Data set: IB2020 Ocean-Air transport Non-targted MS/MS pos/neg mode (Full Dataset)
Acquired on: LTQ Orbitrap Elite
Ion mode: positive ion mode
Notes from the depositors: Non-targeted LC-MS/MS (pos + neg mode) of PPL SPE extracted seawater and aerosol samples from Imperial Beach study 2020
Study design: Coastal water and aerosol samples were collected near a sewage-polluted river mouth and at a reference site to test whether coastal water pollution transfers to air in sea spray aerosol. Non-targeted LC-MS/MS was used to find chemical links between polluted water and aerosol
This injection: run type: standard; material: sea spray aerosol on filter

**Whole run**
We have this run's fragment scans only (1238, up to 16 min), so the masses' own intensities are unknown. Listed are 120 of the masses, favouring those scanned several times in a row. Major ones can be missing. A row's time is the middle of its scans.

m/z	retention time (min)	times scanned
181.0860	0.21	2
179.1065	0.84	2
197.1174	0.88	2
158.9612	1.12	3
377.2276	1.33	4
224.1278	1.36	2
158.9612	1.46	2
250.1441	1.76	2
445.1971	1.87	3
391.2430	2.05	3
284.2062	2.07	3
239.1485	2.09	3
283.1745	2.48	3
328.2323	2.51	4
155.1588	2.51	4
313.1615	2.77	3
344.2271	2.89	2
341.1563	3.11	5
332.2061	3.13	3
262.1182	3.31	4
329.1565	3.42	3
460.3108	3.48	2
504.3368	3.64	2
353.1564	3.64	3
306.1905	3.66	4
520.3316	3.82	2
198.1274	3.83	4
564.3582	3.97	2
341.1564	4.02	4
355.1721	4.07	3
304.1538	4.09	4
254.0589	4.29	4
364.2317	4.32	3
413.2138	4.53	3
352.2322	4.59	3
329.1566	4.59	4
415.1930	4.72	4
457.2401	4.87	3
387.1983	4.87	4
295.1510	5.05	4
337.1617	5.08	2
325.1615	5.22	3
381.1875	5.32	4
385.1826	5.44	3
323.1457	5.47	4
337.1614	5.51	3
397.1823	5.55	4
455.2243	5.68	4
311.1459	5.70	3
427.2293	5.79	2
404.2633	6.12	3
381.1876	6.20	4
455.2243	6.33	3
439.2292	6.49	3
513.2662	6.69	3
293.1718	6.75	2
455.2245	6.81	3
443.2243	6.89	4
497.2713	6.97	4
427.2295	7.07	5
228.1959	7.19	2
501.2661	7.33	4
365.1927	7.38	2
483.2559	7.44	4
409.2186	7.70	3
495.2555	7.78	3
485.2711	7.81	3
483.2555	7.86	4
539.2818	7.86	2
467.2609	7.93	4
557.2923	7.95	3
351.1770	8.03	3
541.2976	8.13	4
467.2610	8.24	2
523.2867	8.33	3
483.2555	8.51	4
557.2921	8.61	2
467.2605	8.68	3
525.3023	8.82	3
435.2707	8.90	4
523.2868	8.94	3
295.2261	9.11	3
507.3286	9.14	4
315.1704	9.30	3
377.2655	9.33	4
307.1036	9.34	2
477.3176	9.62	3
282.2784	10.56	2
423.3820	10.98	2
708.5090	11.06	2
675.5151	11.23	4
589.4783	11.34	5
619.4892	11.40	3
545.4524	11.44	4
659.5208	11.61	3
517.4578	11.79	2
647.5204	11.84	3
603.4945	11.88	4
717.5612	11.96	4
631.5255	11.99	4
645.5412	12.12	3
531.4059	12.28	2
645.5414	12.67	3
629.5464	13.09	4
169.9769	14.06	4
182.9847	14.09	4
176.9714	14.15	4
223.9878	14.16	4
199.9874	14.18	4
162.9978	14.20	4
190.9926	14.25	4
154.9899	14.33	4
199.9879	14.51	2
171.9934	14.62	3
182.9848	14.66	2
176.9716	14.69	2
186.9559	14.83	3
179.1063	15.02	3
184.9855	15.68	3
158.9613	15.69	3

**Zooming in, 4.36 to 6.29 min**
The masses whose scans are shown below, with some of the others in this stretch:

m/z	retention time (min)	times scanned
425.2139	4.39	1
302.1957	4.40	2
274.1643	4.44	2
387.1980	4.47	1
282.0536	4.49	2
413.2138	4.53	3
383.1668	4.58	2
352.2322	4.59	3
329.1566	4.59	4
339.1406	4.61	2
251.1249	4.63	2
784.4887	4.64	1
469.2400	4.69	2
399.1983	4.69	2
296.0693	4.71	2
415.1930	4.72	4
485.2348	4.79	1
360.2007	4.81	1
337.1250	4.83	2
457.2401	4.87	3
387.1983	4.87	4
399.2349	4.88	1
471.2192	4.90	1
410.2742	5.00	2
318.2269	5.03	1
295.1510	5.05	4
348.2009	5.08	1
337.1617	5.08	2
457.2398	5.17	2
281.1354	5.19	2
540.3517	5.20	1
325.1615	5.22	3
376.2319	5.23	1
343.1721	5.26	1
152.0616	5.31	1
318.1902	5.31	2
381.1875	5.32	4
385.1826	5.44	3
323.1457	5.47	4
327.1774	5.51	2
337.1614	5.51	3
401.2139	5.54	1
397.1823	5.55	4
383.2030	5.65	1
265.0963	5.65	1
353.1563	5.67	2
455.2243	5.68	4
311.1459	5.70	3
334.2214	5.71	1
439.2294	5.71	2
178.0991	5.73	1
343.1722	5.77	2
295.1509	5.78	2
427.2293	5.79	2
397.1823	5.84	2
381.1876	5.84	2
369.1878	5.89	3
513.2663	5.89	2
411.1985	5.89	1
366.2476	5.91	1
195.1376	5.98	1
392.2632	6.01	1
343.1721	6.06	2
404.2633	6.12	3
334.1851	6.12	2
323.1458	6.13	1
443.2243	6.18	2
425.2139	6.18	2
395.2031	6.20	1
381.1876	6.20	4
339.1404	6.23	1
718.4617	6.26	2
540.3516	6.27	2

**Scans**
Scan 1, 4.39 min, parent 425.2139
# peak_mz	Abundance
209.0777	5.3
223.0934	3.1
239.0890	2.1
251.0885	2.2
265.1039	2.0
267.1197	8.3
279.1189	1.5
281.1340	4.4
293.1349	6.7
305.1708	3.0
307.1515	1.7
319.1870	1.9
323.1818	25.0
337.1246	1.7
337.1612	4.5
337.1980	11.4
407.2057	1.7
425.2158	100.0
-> Tentative formulas, best first: C20H34NaO8+ 0.21.

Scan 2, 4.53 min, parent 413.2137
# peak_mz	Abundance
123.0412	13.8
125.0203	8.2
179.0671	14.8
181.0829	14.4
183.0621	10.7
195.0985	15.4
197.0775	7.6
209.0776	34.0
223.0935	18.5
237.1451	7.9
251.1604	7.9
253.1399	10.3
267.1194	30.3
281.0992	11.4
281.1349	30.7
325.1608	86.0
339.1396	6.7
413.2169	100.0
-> Tentative formulas, best first: C19H34NaO8+ 0.21.

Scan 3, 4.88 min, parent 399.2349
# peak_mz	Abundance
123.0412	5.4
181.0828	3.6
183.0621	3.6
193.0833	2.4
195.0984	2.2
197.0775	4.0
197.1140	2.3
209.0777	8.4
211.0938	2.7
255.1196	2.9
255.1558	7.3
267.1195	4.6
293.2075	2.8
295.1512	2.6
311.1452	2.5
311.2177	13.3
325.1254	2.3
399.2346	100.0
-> Tentative formulas, best first: C19H36NaO7+ 0.23.

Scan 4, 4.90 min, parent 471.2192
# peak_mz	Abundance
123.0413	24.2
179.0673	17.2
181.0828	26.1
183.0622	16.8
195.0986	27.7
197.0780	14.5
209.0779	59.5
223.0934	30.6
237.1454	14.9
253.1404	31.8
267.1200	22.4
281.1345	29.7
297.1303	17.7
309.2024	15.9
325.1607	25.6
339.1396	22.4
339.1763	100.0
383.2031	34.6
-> Ion formula probably C21H36NaO10+. Confidence 0.58.
Assigned peaks: 383.2031 = C18H32NaO7+ loss of C3H4O3 | 339.1763 = C16H28NaO6+ loss of C5H8O4 | 339.1396 = C15H24NaO7+ loss of C6H12O3 | 325.1607 = C15H26NaO6+ loss of C6H10O4 | 309.2024 = C16H30NaO4+ loss of C5H6O6 | 297.1303 = C13H22NaO6+ loss of C8H14O4 | 281.1345 = C13H22NaO5+ loss of C8H14O5 | 267.1200 = C12H20NaO5+ | 253.1404 = C12H22NaO4+ | 237.1454 = C12H22NaO3+ | 223.0934 = C10H16NaO4+ | 209.0779 = C9H14NaO4+ | 197.0780 = C8H14NaO4+ | 195.0986 = C9H16NaO3+ | 183.0622 = C7H12NaO4+ | 181.0828 = C8H14NaO3+ | 179.0673 = C8H12NaO3+

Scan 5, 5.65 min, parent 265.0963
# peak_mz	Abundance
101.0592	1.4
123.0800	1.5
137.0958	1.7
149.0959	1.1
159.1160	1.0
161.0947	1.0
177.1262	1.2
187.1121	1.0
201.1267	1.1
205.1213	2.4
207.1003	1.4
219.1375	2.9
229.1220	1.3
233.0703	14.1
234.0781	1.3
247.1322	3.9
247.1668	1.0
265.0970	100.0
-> Ion formula C16H13N2O2+; adduct and structure open. A better scan would help confirm this. Confidence 0.97.
Assigned peaks: 265.0970 = C16H13N2O2+ precursor | 233.0703 = C15H9N2O+ loss of CH4O

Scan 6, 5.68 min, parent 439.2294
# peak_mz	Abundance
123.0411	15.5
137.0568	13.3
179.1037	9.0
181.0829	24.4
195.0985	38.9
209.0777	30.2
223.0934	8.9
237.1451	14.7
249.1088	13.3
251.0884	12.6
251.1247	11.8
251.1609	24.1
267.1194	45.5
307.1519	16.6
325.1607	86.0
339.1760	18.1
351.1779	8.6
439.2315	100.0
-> Tentative formulas, best first: C21H36NaO8+ 0.18.

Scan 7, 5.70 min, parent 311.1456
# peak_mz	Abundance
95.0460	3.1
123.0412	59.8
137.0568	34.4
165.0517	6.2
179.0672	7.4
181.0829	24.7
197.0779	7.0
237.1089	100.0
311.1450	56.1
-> Ion C14H24NaO6+, likely [M+Na]+ of C14H24O6; structure open. A better scan would help confirm this. Confidence 0.81.
Assigned peaks: 311.1450 = C14H24NaO6+ precursor | 237.1089 = C11H18NaO4+ loss of C3H6O2 | 197.0779 = C8H14NaO4+ loss of C6H10O2 | 181.0829 = C8H14NaO3+ loss of C6H10O3 | 179.0672 = C8H12NaO3+ loss of C6H12O3 | 165.0517 = C7H10NaO3+ loss of C7H14O3 | 137.0568 = C6H10NaO2+ loss of C8H14O4

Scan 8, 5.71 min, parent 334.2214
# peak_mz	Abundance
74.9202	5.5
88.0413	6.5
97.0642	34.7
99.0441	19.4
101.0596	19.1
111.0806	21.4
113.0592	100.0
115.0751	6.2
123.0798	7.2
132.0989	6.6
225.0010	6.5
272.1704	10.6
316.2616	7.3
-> Ion C16H32NO6+, likely [M+NH4]+ of C16H28O6; structure open. Confidence 0.73.
Assigned peaks: 123.0798 = C8H11O+ | 115.0751 = C6H11O2+ | 113.0592 = C6H9O2+ | 111.0806 = C7H11O+ | 101.0596 = C5H9O2+ | 99.0441 = C5H7O2+ | 97.0642 = C6H9O+

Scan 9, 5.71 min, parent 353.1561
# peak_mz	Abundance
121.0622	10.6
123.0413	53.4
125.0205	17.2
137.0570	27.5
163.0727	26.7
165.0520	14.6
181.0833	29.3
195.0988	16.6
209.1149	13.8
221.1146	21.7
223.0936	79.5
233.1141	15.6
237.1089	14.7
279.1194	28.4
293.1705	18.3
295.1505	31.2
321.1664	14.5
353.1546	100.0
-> Ion C16H26NaO7+, likely [M+Na]+ of C16H26O7; structure open. Confidence 0.79.
Assigned peaks: 353.1546 = C16H26NaO7+ precursor | 295.1505 = C14H24NaO5+ loss of C2H2O2 | 279.1194 = C13H20NaO5+ loss of C3H6O2 | 237.1089 = C11H18NaO4+ loss of C5H8O3 | 233.1141 = C12H18NaO3+ loss of C4H8O4 | 223.0936 = C10H16NaO4+ loss of C6H10O3 | 221.1146 = C11H18NaO3+ loss of C5H8O4 | 209.1149 = C10H18NaO3+ loss of C6H8O4 | 195.0988 = C9H16NaO3+ loss of C7H10O4 | 181.0833 = C8H14NaO3+ loss of C8H12O4 | 165.0520 = C7H10NaO3+ loss of C9H16O4 | 163.0727 = C8H12NaO2+ loss of C8H14O5 | 137.0570 = C6H10NaO2+ | 125.0205 = C4H6NaO3+ | 121.0622 = C6H10NaO+

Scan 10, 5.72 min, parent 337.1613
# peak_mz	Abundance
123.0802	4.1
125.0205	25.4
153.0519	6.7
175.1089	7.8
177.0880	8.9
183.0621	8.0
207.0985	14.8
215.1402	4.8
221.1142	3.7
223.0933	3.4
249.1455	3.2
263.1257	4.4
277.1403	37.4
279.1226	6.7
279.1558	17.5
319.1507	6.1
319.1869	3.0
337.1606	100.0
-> Ion C16H26NaO6+, likely [M+Na]+ of C16H26O6; structure open. Confidence 0.77.
Assigned peaks: 337.1606 = C16H26NaO6+ precursor | 319.1507 = C16H24NaO5+ loss of H2O | 279.1558 = C14H24NaO4+ loss of C2H2O2 | 277.1403 = C14H22NaO4+ loss of C2H4O2 | 249.1455 = C13H22NaO3+ loss of C3H4O3 | 223.0933 = C10H16NaO4+ loss of C6H10O2 | 221.1142 = C11H18NaO3+ loss of C5H8O3 | 215.1402 = C13H20NaO+ loss of C3H6O5 | 207.0985 = C10H16NaO3+ loss of C6H10O3 | 183.0621 = C7H12NaO4+ loss of C9H14O2 | 177.0880 = C9H14NaO2+ loss of C7H12O4 | 175.1089 = C10H16NaO+ loss of C6H10O5 | 153.0519 = C6H10NaO3+ loss of C10H16O3 | 125.0205 = C4H6NaO3+ | 123.0802 = C8H11O+

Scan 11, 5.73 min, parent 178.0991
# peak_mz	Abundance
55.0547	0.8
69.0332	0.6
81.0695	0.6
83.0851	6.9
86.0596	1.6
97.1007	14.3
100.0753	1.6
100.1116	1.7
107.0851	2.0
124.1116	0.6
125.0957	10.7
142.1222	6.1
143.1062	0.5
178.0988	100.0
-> Tentatively 8-chlorooctanamide, NC(=O)CCCCCCCCl (C8H16ClNO, [M+H]+). Confidence 0.64. Class: Fatty Acyls.
Assigned peaks: 178.0988 = C8H17ClNO+ precursor | 142.1222 = C8H16NO+ loss of HCl | 124.1116 = C8H14N+ | 100.1116 = C6H14N+ loss of C2H3ClO | 100.0753 = C5H10NO+ loss of C3H7Cl | 97.1007 = C7H13+ loss of CH4ClNO | 86.0596 = C4H8NO+ loss of C4H9Cl | 83.0851 = C6H11+ loss of C2H6ClNO | 81.0695 = C6H9+ | 55.0547 = C4H7+ loss of C4H10ClNO
Possible structures for C8H16ClNO [M+H]+ (probability): 8-chlorooctanamide, NC(=O)CCCCCCCCl, p=0.64 | none of these, p=0.36

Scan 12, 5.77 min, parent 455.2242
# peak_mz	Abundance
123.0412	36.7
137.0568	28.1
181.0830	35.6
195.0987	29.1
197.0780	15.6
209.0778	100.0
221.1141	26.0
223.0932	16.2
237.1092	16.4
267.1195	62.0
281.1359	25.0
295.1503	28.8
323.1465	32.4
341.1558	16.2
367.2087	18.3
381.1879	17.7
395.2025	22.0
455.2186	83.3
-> Neutral losses: C2H4O2 to 395.2025. Tentative formulas, best first: C21H36NaO9+ 0.23.

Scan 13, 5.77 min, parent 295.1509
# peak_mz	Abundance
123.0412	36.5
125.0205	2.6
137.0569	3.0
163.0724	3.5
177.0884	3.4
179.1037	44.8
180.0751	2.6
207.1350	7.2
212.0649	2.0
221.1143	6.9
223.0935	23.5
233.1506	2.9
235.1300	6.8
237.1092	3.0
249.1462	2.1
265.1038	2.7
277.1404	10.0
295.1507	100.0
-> Ion formula probably C14H24NaO5+. Confidence 0.68.
Assigned peaks: 295.1507 = C14H24NaO5+ precursor | 277.1404 = C14H22NaO4+ loss of H2O | 265.1038 = C12H18NaO5+ loss of C2H6 | 237.1092 = C11H18NaO4+ loss of C3H6O | 235.1300 = C12H20NaO3+ loss of C2H4O2 | 233.1506 = C13H22NaO2+ loss of CH2O3 | 223.0935 = C10H16NaO4+ loss of C4H8O | 221.1143 = C11H18NaO3+ loss of C3H6O2 | 207.1350 = C11H20NaO2+ loss of C3H4O3 | 179.1037 = C9H16NaO2+ loss of C5H8O3 | 177.0884 = C9H14NaO2+ loss of C5H10O3 | 163.0724 = C8H12NaO2+ loss of C6H12O3 | 137.0569 = C6H10NaO2+ loss of C8H14O3 | 125.0205 = C4H6NaO3+ loss of C10H18O2

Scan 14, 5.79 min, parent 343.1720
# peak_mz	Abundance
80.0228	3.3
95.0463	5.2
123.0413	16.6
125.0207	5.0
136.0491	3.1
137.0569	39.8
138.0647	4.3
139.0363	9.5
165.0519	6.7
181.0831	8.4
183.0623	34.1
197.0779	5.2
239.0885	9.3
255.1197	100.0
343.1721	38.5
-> Ion C15H28NaO7+, likely [M+Na]+ of C15H28O7; structure open. Confidence 0.86.
Assigned peaks: 343.1721 = C15H28NaO7+ precursor | 255.1197 = C11H20NaO5+ loss of C4H8O2 | 239.0885 = C10H16NaO5+ loss of C5H12O2 | 197.0779 = C8H14NaO4+ loss of C7H14O3 | 183.0623 = C7H12NaO4+ loss of C8H16O3 | 181.0831 = C8H14NaO3+ loss of C7H14O4 | 165.0519 = C7H10NaO3+ loss of C8H18O4 | 139.0363 = C5H8NaO3+ | 137.0569 = C6H10NaO2+ | 125.0207 = C4H6NaO3+ | 95.0463 = C4H8NaO+

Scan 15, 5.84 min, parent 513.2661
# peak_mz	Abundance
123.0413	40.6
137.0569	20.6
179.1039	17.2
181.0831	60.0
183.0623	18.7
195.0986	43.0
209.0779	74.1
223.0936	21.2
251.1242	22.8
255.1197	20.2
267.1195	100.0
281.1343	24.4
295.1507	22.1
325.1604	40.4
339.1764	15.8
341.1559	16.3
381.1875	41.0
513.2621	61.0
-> Ion C24H42NaO10+, likely [M+Na]+ of C24H42O10; structure open. Confidence 0.75.
Assigned peaks: 513.2621 = C24H42NaO10+ precursor | 381.1875 = C18H30NaO7+ loss of C6H12O3 | 341.1559 = C15H26NaO7+ loss of C9H16O3 | 339.1764 = C16H28NaO6+ loss of C8H14O4 | 325.1604 = C15H26NaO6+ loss of C9H16O4 | 295.1507 = C14H24NaO5+ | 281.1343 = C13H22NaO5+ | 267.1195 = C12H20NaO5+ | 255.1197 = C11H20NaO5+ | 251.1242 = C12H20NaO4+ | 223.0936 = C10H16NaO4+ | 209.0779 = C9H14NaO4+ | 195.0986 = C9H16NaO3+ | 183.0623 = C7H12NaO4+ | 181.0831 = C8H14NaO3+ | 179.1039 = C9H16NaO2+ | 137.0569 = C6H10NaO2+

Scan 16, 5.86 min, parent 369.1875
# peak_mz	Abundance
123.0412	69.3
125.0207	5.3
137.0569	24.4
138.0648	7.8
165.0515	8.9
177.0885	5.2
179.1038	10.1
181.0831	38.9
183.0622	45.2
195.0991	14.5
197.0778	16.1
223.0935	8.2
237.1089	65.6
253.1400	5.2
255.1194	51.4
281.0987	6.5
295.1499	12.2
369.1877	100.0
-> Ion C17H30NaO7+, likely [M+Na]+ of C17H30O7; structure open. Confidence 0.88.
Assigned peaks: 369.1877 = C17H30NaO7+ precursor | 295.1499 = C14H24NaO5+ loss of C3H6O2 | 281.0987 = C12H18NaO6+ loss of C5H12O | 255.1194 = C11H20NaO5+ loss of C6H10O2 | 253.1400 = C12H22NaO4+ loss of C5H8O3 | 237.1089 = C11H18NaO4+ loss of C6H12O3 | 223.0935 = C10H16NaO4+ loss of C7H14O3 | 197.0778 = C8H14NaO4+ loss of C9H16O3 | 195.0991 = C9H16NaO3+ loss of C8H14O4 | 183.0622 = C7H12NaO4+ loss of C10H18O3 | 181.0831 = C8H14NaO3+ loss of C9H16O4 | 179.1038 = C9H16NaO2+ loss of C8H14O5 | 177.0885 = C9H14NaO2+ loss of C8H16O5 | 165.0515 = C7H10NaO3+ | 137.0569 = C6H10NaO2+ | 125.0207 = C4H6NaO3+

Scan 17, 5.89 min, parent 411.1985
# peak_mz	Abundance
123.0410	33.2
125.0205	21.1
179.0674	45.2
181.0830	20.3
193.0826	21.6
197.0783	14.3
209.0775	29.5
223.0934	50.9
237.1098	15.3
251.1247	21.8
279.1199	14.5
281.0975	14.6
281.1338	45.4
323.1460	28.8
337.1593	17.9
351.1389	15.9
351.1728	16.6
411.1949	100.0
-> Not annotated.

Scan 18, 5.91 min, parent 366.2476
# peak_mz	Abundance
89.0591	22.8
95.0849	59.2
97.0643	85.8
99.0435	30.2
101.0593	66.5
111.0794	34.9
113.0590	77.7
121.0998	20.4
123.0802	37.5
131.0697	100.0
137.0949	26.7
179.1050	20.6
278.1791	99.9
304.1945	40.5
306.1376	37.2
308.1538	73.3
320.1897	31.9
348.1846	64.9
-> Ion formula probably C17H36NO7+. This spectrum alone may not be enough to confirm it. Confidence 0.59.
Assigned peaks: 137.0949 = C9H13O+ | 131.0697 = C6H11O3+ | 123.0802 = C8H11O+ | 121.0998 = C9H13+ | 113.0590 = C6H9O2+ | 111.0794 = C7H11O+ | 101.0593 = C5H9O2+ | 99.0435 = C5H7O2+ | 97.0643 = C6H9O+ | 95.0849 = C7H11+ | 89.0591 = C4H9O2+

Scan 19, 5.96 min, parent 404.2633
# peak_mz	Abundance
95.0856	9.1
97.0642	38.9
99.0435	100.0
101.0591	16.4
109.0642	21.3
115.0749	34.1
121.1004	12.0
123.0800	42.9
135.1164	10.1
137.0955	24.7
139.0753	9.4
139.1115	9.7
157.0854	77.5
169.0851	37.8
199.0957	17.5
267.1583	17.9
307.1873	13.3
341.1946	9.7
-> Ion formula probably C20H38NO7+. Confidence 0.61.
Assigned peaks: 341.1946 = C18H29O6+ | 199.0957 = C10H15O4+ | 169.0851 = C9H13O3+ | 157.0854 = C8H13O3+ | 139.1115 = C9H15O+ | 139.0753 = C8H11O2+ | 137.0955 = C9H13O+ | 135.1164 = C10H15+ | 123.0800 = C8H11O+ | 121.1004 = C9H13+ | 115.0749 = C6H11O2+ | 109.0642 = C7H9O+ | 101.0591 = C5H9O2+ | 99.0435 = C5H7O2+ | 97.0642 = C6H9O+ | 95.0856 = C7H11+

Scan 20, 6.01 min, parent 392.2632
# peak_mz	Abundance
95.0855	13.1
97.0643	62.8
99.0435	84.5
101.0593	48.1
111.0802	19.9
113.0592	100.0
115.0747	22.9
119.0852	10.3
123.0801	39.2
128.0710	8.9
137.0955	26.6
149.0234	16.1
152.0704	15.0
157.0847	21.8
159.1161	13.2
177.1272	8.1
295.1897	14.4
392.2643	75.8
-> Ion formula probably C19H38NO7+. Confidence 0.80.
Assigned peaks: 392.2643 = C19H38NO7+ precursor | 295.1897 = C17H27O4+ | 177.1272 = C12H17O+ | 159.1161 = C12H15+ | 157.0847 = C8H13O3+ | 152.0704 = C8H10NO2+ | 149.0234 = C8H5O3+ | 137.0955 = C9H13O+ | 123.0801 = C8H11O+ | 119.0852 = C9H11+ | 115.0747 = C6H11O2+ | 113.0592 = C6H9O2+ | 111.0802 = C7H11O+ | 101.0593 = C5H9O2+ | 99.0435 = C5H7O2+ | 97.0643 = C6H9O+ | 95.0855 = C7H11+

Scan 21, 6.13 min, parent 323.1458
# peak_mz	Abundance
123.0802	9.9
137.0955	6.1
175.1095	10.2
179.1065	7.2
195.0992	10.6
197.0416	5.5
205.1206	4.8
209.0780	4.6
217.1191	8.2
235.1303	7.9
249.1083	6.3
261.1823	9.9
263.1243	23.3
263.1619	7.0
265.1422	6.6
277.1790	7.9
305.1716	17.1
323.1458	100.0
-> Ion formula probably C15H24NaO6+. A better scan would help confirm this. Confidence 0.82.
Assigned peaks: 323.1458 = C15H24NaO6+ precursor | 265.1422 = C15H21O4+ | 263.1243 = C13H20NaO4+ loss of C2H4O2 | 249.1083 = C12H18NaO4+ loss of C3H6O2 | 235.1303 = C12H20NaO3+ loss of C3H4O3 | 217.1191 = C12H18NaO2+ loss of C3H6O4 | 209.0780 = C9H14NaO4+ loss of C6H10O2 | 205.1206 = C13H17O2+ | 197.0416 = C7H10NaO5+ loss of C8H14O | 195.0992 = C9H16NaO3+ loss of C6H8O3 | 179.1065 = C11H15O2+ loss of C4H9NaO4 | 175.1095 = C10H16NaO+ loss of C5H8O5 | 137.0955 = C9H13O+ loss of C6H11NaO5 | 123.0802 = C8H11O+

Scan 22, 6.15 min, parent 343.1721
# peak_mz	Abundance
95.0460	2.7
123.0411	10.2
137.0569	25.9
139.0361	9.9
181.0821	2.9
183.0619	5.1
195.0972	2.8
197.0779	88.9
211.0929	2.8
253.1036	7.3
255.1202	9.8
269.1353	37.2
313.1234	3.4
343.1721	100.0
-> Ion formula probably C15H28NaO7+. Confidence 0.51.
Assigned peaks: 343.1721 = C15H28NaO7+ precursor | 269.1353 = C12H22NaO5+ loss of C3H6O2 | 255.1202 = C11H20NaO5+ loss of C4H8O2 | 253.1036 = C11H18NaO5+ loss of C4H10O2 | 197.0779 = C8H14NaO4+ loss of C7H14O3 | 183.0619 = C7H12NaO4+ loss of C8H16O3 | 139.0361 = C5H8NaO3+ | 137.0569 = C6H10NaO2+

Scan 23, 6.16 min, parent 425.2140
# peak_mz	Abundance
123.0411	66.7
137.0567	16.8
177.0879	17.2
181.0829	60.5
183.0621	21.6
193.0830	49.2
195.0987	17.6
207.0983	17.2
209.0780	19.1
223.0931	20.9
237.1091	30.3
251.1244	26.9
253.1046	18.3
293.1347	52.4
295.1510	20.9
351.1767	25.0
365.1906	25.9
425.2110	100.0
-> Ion C20H34NaO8+, likely [M+Na]+ of C20H34O8; structure open. A better scan would help confirm this. Confidence 0.86.
Assigned peaks: 425.2110 = C20H34NaO8+ precursor | 351.1767 = C17H28NaO6+ loss of C3H6O2 | 295.1510 = C14H24NaO5+ loss of C6H10O3 | 293.1347 = C14H22NaO5+ loss of C6H12O3 | 253.1046 = C11H18NaO5+ loss of C9H16O3 | 251.1244 = C12H20NaO4+ loss of C8H14O4 | 237.1091 = C11H18NaO4+ loss of C9H16O4 | 223.0931 = C10H16NaO4+ | 209.0780 = C9H14NaO4+ | 207.0983 = C10H16NaO3+ | 195.0987 = C9H16NaO3+ | 193.0830 = C9H14NaO3+ | 183.0621 = C7H12NaO4+ | 181.0829 = C8H14NaO3+ | 177.0879 = C9H14NaO2+ | 137.0567 = C6H10NaO2+

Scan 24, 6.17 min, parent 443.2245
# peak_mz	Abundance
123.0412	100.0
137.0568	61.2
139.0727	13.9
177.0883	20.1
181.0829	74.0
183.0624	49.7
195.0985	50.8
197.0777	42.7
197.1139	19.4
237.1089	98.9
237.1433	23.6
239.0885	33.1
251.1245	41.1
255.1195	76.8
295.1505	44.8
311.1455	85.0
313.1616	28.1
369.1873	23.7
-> Tentative formulas, best first: C20H36NaO9+ 0.09.

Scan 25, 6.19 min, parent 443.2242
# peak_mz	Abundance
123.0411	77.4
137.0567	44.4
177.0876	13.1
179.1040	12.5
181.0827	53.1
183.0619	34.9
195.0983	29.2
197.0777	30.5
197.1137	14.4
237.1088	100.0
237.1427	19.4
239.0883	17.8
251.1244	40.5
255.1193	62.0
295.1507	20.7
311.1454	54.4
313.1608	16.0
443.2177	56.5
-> Tentative formulas, best first: C20H36NaO9+ 0.19.

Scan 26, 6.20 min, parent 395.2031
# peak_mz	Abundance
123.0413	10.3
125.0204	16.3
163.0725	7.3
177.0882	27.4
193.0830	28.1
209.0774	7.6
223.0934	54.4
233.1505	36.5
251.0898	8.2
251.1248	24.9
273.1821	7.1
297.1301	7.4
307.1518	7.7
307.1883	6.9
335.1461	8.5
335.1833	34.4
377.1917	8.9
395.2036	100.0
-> Ion C19H32NaO7+, likely [M+Na]+ of C19H32O7; structure open. Confidence 0.79.
Assigned peaks: 395.2036 = C19H32NaO7+ precursor | 377.1917 = C19H30NaO6+ loss of H2O | 335.1833 = C19H27O5+ | 335.1461 = C16H24NaO6+ loss of C3H8O | 307.1883 = C18H27O4+ | 297.1301 = C13H22NaO6+ loss of C6H10O | 273.1821 = C16H26NaO2+ loss of C3H6O5 | 251.1248 = C12H20NaO4+ loss of C7H12O3 | 233.1505 = C13H22NaO2+ loss of C6H10O5 | 223.0934 = C10H16NaO4+ loss of C9H16O3 | 209.0774 = C9H14NaO4+ loss of C10H18O3 | 193.0830 = C9H14NaO3+ | 177.0882 = C9H14NaO2+ | 163.0725 = C8H12NaO2+ | 125.0204 = C4H6NaO3+

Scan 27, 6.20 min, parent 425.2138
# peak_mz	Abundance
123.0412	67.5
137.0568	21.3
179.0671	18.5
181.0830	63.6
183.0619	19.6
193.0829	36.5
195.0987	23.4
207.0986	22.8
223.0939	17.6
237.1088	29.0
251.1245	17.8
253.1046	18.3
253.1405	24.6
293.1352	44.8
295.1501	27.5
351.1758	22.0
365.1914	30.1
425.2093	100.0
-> Neutral losses: C2H4O2 to 365.1914. Tentative formulas, best first: C20H34NaO8+ 0.26.

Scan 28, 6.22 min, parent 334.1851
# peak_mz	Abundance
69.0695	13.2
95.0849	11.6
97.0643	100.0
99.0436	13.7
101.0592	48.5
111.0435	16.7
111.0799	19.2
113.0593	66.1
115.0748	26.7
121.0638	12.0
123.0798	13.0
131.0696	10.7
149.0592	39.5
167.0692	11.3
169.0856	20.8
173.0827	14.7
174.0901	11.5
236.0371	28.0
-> Ion C15H28NO7+, likely [M+NH4]+ of C15H24O7; structure open. Confidence 0.87.
Assigned peaks: 174.0901 = C11H12NO+ | 173.0827 = C11H11NO+• | 169.0856 = C9H13O3+ loss of C6H15NO4 | 167.0692 = C9H11O3+ | 149.0592 = C9H9O2+ | 131.0696 = C6H11O3+ | 123.0798 = C8H11O+ | 121.0638 = C8H9O+ | 115.0748 = C6H11O2+ | 113.0593 = C6H9O2+ | 111.0799 = C7H11O+ | 111.0435 = C6H7O2+ | 101.0592 = C5H9O2+ | 99.0436 = C5H7O2+ | 97.0643 = C6H9O+ | 95.0849 = C7H11+ | 69.0695 = C5H9+
Possible structures for C15H24O7 [M+NH4]+ (probability): CC1(C)OCC(C2OC(C)(C)OC2C2OC(C)(C)OC2=O)O1, p=0.11 | none of these, p=0.89

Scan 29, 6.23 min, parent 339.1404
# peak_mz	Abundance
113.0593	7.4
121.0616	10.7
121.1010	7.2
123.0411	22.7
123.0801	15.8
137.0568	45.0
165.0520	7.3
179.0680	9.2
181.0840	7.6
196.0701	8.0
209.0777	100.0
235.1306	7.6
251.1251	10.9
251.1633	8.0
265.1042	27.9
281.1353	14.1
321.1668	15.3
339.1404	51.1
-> Ion C15H24NaO7+, likely [M+Na]+ of C15H24O7; structure open. Confidence 0.86.
Assigned peaks: 339.1404 = C15H24NaO7+ precursor | 281.1353 = C13H22NaO5+ loss of C2H2O2 | 265.1042 = C12H18NaO5+ loss of C3H6O2 | 251.1251 = C12H20NaO4+ loss of C3H4O3 | 235.1306 = C12H20NaO3+ loss of C3H4O4 | 209.0777 = C9H14NaO4+ loss of C6H10O3 | 179.0680 = C8H12NaO3+ loss of C7H12O4 | 165.0520 = C7H10NaO3+ loss of C8H14O4 | 137.0568 = C6H10NaO2+ | 123.0801 = C8H11O+ | 121.1010 = C9H13+ | 121.0616 = C6H10NaO+ | 113.0593 = C6H9O2+

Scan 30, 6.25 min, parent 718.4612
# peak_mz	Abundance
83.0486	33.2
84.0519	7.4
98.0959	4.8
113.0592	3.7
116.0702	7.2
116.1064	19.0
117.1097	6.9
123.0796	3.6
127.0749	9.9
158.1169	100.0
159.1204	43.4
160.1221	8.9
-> Ion formula probably C39H64N3O9+. Confidence 0.58.
Assigned peaks: 158.1169 = C8H16NO2+ | 127.0749 = C7H11O2+ | 116.1064 = C6H14NO+ | 116.0702 = C5H10NO2+ | 98.0959 = C6H12N+ | 83.0486 = C5H7O+

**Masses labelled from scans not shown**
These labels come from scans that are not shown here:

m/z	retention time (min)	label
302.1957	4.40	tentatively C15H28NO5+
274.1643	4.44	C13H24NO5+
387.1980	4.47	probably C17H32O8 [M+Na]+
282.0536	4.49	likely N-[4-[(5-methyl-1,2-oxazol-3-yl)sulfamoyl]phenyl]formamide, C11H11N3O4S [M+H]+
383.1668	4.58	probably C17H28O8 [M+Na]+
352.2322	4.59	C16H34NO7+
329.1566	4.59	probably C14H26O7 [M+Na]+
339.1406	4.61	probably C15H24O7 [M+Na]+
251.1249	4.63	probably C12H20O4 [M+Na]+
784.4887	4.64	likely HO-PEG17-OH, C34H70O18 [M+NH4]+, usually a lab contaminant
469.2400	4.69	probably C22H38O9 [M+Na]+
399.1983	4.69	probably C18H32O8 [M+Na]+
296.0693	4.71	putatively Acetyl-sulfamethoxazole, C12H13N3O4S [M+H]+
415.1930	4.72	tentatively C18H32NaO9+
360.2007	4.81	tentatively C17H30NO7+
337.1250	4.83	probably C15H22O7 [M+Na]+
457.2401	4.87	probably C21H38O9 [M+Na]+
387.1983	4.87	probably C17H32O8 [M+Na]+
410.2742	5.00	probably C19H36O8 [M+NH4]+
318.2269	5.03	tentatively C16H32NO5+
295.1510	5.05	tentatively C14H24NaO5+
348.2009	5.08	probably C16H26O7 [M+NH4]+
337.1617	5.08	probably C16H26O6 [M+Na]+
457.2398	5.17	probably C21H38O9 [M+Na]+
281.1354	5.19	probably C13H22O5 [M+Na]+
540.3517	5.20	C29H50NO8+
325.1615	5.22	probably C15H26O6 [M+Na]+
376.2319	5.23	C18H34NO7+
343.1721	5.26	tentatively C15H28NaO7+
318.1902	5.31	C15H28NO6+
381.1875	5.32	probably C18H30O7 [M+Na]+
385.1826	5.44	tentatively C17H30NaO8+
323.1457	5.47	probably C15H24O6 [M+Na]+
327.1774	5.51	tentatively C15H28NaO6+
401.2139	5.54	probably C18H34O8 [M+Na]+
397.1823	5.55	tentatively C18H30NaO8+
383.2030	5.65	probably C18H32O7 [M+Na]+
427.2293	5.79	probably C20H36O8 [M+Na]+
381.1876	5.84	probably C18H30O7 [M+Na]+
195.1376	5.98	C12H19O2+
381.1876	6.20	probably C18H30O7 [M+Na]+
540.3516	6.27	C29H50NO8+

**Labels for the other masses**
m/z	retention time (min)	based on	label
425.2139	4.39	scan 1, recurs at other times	unassigned (perhaps background, or a peak's tail)
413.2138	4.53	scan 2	unassigned
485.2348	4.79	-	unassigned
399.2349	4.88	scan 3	unassigned
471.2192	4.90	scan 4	tentatively C21H36NaO10+
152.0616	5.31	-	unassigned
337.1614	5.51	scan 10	probably C16H26O6 [M+Na]+
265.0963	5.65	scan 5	probably C16H13N2O2+
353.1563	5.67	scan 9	probably C16H26O7 [M+Na]+
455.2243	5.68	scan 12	unassigned
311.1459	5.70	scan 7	probably C14H24O6 [M+Na]+
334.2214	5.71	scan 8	probably C16H28O6 [M+NH4]+
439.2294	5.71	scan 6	unassigned
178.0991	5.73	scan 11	tentatively 8-chlorooctanamide, C8H16ClNO [M+H]+
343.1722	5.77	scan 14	probably C15H28O7 [M+Na]+
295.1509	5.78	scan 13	tentatively C14H24NaO5+
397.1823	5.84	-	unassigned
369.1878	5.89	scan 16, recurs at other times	probably C17H30O7 [M+Na]+ (perhaps background, or a peak's tail)
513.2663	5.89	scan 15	probably C24H42O10 [M+Na]+
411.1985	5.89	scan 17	unassigned
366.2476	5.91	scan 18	tentatively C17H36NO7+
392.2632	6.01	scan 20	tentatively C19H38NO7+
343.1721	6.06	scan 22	tentatively C15H28NaO7+
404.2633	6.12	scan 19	tentatively C20H38NO7+
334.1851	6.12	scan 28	probably C15H24O7 [M+NH4]+
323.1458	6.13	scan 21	tentatively C15H24NaO6+
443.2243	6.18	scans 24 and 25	unassigned
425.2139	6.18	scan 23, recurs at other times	probably C20H34O8 [M+Na]+ (perhaps background, or a peak's tail)
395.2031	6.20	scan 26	probably C19H32O7 [M+Na]+
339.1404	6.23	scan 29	probably C15H24O7 [M+Na]+
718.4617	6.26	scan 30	tentatively C39H64N3O9+